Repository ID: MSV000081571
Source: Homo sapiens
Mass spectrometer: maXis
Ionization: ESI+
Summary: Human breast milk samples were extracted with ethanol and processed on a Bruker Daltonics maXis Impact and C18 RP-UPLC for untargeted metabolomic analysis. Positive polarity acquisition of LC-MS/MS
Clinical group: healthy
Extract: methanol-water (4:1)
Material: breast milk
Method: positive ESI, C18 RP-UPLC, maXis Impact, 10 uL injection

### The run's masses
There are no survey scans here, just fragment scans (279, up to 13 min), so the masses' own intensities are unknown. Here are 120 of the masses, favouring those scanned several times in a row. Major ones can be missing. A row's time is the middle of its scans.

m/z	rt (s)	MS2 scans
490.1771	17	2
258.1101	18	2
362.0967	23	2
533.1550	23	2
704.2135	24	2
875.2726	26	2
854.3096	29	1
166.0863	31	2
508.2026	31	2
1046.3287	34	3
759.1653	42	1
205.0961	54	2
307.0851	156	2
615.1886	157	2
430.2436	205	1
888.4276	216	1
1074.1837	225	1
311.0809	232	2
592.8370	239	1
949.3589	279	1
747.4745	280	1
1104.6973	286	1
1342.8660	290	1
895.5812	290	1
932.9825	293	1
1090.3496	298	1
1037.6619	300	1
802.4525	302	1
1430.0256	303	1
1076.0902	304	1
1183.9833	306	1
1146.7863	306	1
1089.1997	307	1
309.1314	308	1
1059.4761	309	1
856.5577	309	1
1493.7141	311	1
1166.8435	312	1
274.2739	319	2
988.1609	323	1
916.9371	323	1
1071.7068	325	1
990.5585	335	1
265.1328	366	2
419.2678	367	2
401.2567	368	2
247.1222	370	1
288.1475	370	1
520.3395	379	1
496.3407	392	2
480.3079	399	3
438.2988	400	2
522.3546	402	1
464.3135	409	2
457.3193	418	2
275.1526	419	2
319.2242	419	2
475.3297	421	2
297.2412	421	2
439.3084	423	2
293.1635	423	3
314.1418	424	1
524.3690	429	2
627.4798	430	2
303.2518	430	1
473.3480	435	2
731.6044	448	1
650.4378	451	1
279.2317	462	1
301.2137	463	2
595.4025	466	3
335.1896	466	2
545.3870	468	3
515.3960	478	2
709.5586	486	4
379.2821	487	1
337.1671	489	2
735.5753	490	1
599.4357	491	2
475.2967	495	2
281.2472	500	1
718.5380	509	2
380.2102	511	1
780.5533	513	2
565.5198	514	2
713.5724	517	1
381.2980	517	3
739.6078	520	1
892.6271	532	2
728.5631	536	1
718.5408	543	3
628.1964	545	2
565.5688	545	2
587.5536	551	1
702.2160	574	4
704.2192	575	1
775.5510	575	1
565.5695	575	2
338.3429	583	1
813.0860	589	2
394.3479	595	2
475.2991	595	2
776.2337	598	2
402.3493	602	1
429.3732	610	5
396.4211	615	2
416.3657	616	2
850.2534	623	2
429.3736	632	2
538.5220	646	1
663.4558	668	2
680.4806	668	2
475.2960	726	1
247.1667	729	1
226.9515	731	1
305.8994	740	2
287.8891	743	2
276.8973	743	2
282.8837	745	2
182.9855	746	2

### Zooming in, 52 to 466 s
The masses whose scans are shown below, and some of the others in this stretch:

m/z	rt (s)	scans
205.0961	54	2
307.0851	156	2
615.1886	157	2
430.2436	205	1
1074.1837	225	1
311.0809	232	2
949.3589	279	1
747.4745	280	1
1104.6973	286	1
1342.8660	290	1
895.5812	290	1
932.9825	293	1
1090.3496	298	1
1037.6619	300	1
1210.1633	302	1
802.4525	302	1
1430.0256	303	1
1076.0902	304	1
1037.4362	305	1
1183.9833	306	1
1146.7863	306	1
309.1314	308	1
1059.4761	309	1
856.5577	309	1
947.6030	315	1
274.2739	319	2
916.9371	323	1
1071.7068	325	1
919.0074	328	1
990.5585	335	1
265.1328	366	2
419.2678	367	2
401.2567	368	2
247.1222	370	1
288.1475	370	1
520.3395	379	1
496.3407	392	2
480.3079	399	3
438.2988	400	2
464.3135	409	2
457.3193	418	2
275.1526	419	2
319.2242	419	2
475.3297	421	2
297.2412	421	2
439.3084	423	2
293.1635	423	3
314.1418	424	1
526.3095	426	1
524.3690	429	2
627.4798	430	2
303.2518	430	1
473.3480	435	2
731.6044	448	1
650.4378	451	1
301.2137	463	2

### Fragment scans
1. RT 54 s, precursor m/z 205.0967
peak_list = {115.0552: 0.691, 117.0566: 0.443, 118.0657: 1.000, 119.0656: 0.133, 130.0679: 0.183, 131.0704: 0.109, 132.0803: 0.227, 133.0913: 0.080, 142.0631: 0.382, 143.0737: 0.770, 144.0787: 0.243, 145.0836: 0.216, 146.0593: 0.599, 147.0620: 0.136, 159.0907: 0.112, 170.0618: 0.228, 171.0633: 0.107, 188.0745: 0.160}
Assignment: Likely formula C11H12N2O2 ([M+H]+, ion C11H13N2O2+). A better scan would help confirm this. Confidence 0.92.
Peak assignments: 115.0552 C9H7+ (loss of C2H6N2O2); 117.0566 C8H7N+•; 118.0657 C8H8N+ (loss of C3H5NO2); 132.0803 C9H10N+ (loss of C2H3NO2); 143.0737 C10H9N+•; 146.0593 C9H8NO+ (loss of C2H5NO)

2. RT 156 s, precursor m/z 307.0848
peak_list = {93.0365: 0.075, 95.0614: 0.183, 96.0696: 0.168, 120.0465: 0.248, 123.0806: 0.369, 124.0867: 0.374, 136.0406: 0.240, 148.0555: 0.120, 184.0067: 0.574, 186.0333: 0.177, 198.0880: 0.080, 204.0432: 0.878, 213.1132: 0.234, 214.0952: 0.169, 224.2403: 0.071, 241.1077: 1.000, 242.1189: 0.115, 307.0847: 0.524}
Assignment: [M+H]+ of C13H14N4O3S; best candidate, uncertain: Cc1cc(C)nc(NS(=O)(=O)c2ccc(NC=O)cc2)n1. Confidence 0.70. Likely class: Benzene and substituted derivatives.
Ranked candidates for C13H14N4O3S [M+H]+: Cc1cc(C)nc(NS(=O)(=O)c2ccc(NC=O)cc2)n1: 0.70; other: 0.30
Peak assignments: 93.0365 C3H9OS+; 95.0614 C5H7N2+; 123.0806 C8H11O+; 124.0867 C6H10N3+; 184.0067 C7H6NO3S+; 186.0333 C6H8N3O2S+; 198.0880 C8H12N3O3+; 213.1132 C12H13N4+ (loss of CH2O3S); 241.1077 C13H13N4O+ (loss of H2O2S); 307.0847 precursor

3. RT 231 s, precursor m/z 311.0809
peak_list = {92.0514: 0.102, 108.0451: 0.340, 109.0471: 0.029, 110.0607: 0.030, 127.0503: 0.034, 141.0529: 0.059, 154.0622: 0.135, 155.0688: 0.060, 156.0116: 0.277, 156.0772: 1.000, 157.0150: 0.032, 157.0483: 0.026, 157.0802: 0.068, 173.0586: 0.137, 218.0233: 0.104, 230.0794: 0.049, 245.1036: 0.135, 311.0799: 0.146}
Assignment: Likely Sulfadimethoxine, COc1cc(NS(=O)(=O)c2ccc(N)cc2)nc(OC)n1 (C12H14N4O4S, [M+H]+). Confidence 0.79.
Ranked candidates for C12H14N4O4S [M+H]+: Sulfadimethoxine, COc1cc(NS(=O)(=O)c2ccc(N)cc2)nc(OC)n1: 0.79; sulphamoprine, COc1cc(OC)nc(NS(=O)(=O)c2ccc(N)cc2)n1: 0.09; Sulfadoxine, COc1ncnc(NS(=O)(=O)c2ccc(N)cc2)c1OC: 0.05; other: 0.07
Peak assignments: 108.0451 C6H6NO+; 156.0116 C6H6NO2S+; 156.0772 C6H10N3O2+; 173.0586 C9H7N3O+•; 218.0233 C6H8N3O4S+ (loss of C6H7N); 245.1036 C12H13N4O2+ (loss of H2O2S); 311.0799 precursor

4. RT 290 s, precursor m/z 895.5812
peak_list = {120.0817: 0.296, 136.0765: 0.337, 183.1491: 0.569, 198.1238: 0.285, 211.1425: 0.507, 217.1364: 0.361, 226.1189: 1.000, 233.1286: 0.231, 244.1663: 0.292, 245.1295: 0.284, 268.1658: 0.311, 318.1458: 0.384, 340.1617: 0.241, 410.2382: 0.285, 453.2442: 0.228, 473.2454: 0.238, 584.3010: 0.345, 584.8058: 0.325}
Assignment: Low-mass fragments fit 136.0765 C8H10NO+, 120.0817 C8H10N+.

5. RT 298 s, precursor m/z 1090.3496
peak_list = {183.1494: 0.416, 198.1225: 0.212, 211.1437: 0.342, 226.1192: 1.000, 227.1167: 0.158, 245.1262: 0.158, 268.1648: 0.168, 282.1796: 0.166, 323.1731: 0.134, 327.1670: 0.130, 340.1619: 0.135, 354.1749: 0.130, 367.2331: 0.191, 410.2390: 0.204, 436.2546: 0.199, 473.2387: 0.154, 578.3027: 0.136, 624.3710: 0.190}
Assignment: No annotation.

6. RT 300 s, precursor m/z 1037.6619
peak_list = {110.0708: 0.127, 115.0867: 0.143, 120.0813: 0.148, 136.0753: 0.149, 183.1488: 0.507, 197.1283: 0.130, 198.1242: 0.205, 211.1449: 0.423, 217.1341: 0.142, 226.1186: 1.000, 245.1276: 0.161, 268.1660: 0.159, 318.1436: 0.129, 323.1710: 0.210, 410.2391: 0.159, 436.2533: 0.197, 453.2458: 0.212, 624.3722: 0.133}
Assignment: Low-mass fragments fit 120.0813 C8H10N+, 115.0867 C5H11N2O+, 110.0708 C5H8N3+.

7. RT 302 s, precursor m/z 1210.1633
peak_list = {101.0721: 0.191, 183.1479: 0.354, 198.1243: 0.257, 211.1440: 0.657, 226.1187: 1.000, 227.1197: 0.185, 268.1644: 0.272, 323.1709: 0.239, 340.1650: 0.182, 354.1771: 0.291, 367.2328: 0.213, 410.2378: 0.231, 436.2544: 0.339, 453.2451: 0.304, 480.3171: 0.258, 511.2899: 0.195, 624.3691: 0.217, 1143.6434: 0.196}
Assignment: Low-mass fragments fit 101.0721 C4H9N2O+.

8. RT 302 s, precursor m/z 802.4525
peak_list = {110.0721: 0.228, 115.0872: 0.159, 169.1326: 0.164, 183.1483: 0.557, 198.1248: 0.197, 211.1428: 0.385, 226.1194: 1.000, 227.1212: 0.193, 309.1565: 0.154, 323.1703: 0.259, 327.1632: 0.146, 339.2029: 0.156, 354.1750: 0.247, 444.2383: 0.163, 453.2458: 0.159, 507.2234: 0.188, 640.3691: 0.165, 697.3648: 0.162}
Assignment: Low-mass fragments fit 115.0872 C5H11N2O+.

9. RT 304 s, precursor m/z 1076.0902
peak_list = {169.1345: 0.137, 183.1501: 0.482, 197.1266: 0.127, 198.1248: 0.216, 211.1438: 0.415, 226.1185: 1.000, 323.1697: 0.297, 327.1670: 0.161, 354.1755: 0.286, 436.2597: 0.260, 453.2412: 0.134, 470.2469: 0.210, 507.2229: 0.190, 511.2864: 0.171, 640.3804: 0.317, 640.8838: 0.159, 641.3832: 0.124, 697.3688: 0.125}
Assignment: Low-mass fragments fit 169.1345 C9H17N2O+.

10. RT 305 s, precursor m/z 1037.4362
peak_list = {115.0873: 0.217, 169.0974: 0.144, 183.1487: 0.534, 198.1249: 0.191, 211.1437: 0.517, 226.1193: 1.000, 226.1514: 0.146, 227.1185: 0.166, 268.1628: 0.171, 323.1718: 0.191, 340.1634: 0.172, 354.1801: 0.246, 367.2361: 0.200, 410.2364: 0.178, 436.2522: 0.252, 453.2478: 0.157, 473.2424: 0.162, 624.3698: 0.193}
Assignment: Low-mass fragments fit 115.0873 C5H11N2O+.

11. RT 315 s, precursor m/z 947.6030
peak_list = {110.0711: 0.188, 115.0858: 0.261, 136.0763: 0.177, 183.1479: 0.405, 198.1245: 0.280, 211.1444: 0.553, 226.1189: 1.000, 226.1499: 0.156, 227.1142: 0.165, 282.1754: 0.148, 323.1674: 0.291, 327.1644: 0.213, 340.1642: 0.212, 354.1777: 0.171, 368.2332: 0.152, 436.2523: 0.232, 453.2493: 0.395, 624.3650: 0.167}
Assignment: Low-mass fragments fit 136.0763 C8H10NO+, 115.0858 C5H11N2O+, 110.0711 C5H8N3+.

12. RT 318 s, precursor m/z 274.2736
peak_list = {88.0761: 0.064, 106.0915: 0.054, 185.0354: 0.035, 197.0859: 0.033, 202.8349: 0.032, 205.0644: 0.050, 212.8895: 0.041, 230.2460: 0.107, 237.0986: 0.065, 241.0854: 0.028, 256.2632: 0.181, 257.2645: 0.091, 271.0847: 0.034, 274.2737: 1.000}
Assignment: Likely formula C16H35NO2 ([M+H]+, ion C16H36NO2+).

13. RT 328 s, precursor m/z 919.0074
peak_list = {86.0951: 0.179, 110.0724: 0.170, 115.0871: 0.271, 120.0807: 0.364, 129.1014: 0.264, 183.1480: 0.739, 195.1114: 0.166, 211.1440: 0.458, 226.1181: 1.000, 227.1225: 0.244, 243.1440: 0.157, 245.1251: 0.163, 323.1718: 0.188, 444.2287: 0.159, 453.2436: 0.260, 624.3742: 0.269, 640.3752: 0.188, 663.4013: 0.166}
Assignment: Low-mass fragments fit 120.0807 C8H10N+, 115.0871 C5H11N2O+.

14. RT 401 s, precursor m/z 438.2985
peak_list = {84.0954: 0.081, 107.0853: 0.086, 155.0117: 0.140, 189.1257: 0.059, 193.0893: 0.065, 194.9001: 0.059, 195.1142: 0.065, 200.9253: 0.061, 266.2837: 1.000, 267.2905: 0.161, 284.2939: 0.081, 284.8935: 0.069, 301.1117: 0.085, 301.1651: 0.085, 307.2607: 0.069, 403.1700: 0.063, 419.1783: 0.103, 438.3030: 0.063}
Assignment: Probably LPE O-16:1, C21H44NO6P, as [M+H]+. Confidence 0.76.
Peak assignments: 107.0853 C8H11+; 195.1142 C8H20O3P+; 266.2837 C18H36N+; 284.2939 C18H38NO+; 438.3030 precursor

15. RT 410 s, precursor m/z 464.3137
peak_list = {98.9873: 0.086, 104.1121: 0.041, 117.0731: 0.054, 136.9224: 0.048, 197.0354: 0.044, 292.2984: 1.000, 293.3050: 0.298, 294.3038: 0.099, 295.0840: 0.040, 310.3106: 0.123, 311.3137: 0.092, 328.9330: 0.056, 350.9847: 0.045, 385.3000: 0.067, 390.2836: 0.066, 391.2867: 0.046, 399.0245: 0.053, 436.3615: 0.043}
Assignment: Probably LPE O-18:2, C23H46NO6P, as [M+H]+. A better scan would help confirm this. Confidence 0.71.
Peak assignments: 197.0354 C9H10O3P+; 292.2984 C20H38N+; 310.3106 C20H40NO+

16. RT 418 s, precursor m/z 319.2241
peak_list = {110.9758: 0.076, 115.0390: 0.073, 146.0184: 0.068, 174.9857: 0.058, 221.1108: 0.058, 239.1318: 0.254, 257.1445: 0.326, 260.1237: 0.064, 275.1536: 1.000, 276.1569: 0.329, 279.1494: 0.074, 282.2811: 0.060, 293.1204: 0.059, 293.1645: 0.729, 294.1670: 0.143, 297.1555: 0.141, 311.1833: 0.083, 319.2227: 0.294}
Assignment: Tentative composition C18H32NaO3+. Another ion of the same compound would help confirm this. Much of the strong signal is not assigned to this ion.

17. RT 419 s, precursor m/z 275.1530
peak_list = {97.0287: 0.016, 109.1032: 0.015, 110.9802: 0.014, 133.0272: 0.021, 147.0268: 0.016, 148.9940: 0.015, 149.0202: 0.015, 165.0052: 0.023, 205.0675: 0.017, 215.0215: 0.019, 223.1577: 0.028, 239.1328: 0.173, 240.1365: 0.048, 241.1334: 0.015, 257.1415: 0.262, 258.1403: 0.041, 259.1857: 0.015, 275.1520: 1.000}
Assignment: Mass differences fit H2O to 257.1415, 2 H2O to 239.1328.

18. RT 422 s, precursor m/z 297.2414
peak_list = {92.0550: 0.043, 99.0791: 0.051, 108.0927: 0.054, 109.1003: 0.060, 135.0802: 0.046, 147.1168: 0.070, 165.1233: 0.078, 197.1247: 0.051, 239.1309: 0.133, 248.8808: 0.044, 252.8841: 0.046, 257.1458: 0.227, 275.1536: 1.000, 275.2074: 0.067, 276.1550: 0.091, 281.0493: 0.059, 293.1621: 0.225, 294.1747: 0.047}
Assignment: Tentative composition C18H33O3+. A better scan would help confirm this. Much of the strong signal is not assigned to this ion.

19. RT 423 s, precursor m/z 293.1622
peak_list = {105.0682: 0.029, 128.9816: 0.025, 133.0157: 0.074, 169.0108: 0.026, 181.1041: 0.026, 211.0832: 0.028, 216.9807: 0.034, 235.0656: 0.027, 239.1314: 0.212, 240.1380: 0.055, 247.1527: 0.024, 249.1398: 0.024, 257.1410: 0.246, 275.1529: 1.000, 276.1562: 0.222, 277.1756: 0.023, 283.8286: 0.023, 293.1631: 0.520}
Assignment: Mass differences fit H2O to 275.1529, 2 H2O to 257.1410, 3 H2O to 239.1314.

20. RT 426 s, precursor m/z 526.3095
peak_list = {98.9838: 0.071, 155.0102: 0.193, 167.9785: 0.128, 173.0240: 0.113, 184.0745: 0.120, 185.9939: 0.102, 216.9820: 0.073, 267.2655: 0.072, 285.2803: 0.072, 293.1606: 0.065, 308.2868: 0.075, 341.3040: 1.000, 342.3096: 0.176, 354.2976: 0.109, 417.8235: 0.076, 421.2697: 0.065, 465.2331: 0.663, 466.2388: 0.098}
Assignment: Probably LPS 18:0, C24H48NO9P, as [M+H]+. Confidence 0.76.
Peak assignments: 98.9838 H4O4P+; 155.0102 C3H8O5P+; 184.0745 C5H15NO4P+; 285.2803 C18H37O2+; 341.3040 C21H41O3+; 421.2697 C21H42O6P+

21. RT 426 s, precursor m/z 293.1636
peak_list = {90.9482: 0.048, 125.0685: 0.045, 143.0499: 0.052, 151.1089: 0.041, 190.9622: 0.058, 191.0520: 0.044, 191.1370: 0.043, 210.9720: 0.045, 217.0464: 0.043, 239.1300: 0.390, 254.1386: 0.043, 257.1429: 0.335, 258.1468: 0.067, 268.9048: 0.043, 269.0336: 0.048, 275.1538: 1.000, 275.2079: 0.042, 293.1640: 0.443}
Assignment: Mass differences fit H2O to 275.1538, 2 H2O to 257.1429.

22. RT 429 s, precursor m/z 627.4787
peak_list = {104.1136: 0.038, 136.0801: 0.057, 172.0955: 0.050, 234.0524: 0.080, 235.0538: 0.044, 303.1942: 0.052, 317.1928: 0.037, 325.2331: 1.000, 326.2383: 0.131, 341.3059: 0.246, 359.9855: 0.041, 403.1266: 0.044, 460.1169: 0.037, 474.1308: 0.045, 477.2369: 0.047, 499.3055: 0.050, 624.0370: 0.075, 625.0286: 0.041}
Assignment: Tentative composition C34H68NaO8+. A better scan would help confirm this.

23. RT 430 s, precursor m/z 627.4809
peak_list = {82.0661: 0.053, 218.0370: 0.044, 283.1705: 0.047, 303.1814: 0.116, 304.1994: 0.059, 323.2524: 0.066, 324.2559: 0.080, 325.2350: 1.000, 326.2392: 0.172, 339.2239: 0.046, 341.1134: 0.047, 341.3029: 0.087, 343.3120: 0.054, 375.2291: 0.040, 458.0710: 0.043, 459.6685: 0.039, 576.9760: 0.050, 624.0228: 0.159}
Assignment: Tentative composition C34H68NaO8+. A better scan would help confirm this. Confidence 0.74.
Peak assignments: 303.1814 C15H27O6+; 325.2350 C17H34NaO4+

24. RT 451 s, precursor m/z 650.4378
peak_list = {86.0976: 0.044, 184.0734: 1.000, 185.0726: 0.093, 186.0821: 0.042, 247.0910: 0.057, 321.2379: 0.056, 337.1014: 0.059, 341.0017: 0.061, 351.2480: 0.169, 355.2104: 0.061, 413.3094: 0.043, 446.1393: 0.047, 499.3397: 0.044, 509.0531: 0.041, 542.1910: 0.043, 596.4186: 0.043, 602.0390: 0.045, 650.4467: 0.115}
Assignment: Probably PC 25:1;O, C33H64NO9P, as [M+H]+. Confidence 0.76.
Peak assignments: 184.0734 C5H15NO4P+; 355.2104 C19H31O6+; 650.4467 precursor

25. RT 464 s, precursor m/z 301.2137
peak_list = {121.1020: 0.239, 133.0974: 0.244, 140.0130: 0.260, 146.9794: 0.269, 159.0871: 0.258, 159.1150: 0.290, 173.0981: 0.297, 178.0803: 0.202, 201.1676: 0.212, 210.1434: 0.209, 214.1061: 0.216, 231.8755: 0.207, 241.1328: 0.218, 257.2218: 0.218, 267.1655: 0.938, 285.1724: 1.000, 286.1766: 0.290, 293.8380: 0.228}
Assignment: Tentative composition C18H30NaO2+. A better scan would help confirm this. Much of the strong signal is not assigned to this ion.

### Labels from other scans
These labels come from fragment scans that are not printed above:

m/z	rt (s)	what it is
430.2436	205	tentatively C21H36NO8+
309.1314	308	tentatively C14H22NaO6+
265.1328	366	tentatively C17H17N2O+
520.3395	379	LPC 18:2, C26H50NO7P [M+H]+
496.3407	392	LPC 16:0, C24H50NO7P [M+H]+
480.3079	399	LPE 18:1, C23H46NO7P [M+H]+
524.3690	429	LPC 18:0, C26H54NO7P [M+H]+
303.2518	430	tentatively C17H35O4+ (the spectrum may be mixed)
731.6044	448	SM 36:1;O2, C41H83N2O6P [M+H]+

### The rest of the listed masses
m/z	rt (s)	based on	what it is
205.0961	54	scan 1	probably C11H12N2O2 [M+H]+
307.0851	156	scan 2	tentatively Cc1cc(C)nc(NS(=O)(=O)c2ccc(NC=O)cc2)n1, C13H14N4O3S [M+H]+
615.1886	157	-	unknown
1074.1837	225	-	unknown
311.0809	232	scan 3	likely Sulfadimethoxine, C12H14N4O4S [M+H]+, often an added standard
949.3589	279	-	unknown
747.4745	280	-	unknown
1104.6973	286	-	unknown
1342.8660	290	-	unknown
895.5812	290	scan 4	unknown
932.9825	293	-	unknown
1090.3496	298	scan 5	unknown
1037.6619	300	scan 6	unknown
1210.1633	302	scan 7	unknown
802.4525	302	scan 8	unknown
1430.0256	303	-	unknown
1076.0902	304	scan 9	unknown
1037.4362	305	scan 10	unknown
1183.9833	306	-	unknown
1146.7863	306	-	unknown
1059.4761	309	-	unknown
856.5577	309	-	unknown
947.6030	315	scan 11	unknown
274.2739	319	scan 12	probably C16H35NO2 [M+H]+
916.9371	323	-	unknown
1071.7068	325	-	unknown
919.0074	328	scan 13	unknown
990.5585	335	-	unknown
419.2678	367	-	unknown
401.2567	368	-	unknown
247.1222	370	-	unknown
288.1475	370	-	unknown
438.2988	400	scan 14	likely LPE O-16:1, C21H44NO6P [M+H]+
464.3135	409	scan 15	likely LPE O-18:2, C23H46NO6P [M+H]+
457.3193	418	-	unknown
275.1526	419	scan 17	unknown
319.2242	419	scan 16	tentatively C18H32NaO3+ (the spectrum may be mixed)
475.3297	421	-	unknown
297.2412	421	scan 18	tentatively C18H33O3+ (the spectrum may be mixed)
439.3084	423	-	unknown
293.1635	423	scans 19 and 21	unknown
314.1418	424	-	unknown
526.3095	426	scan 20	likely LPS 18:0, C24H48NO9P [M+H]+
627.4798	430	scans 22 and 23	tentatively C34H68NaO8+
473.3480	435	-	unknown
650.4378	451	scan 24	likely PC 25:1;O, C33H64NO9P [M+H]+
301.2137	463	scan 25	tentatively C18H30NaO2+ (the spectrum may be mixed)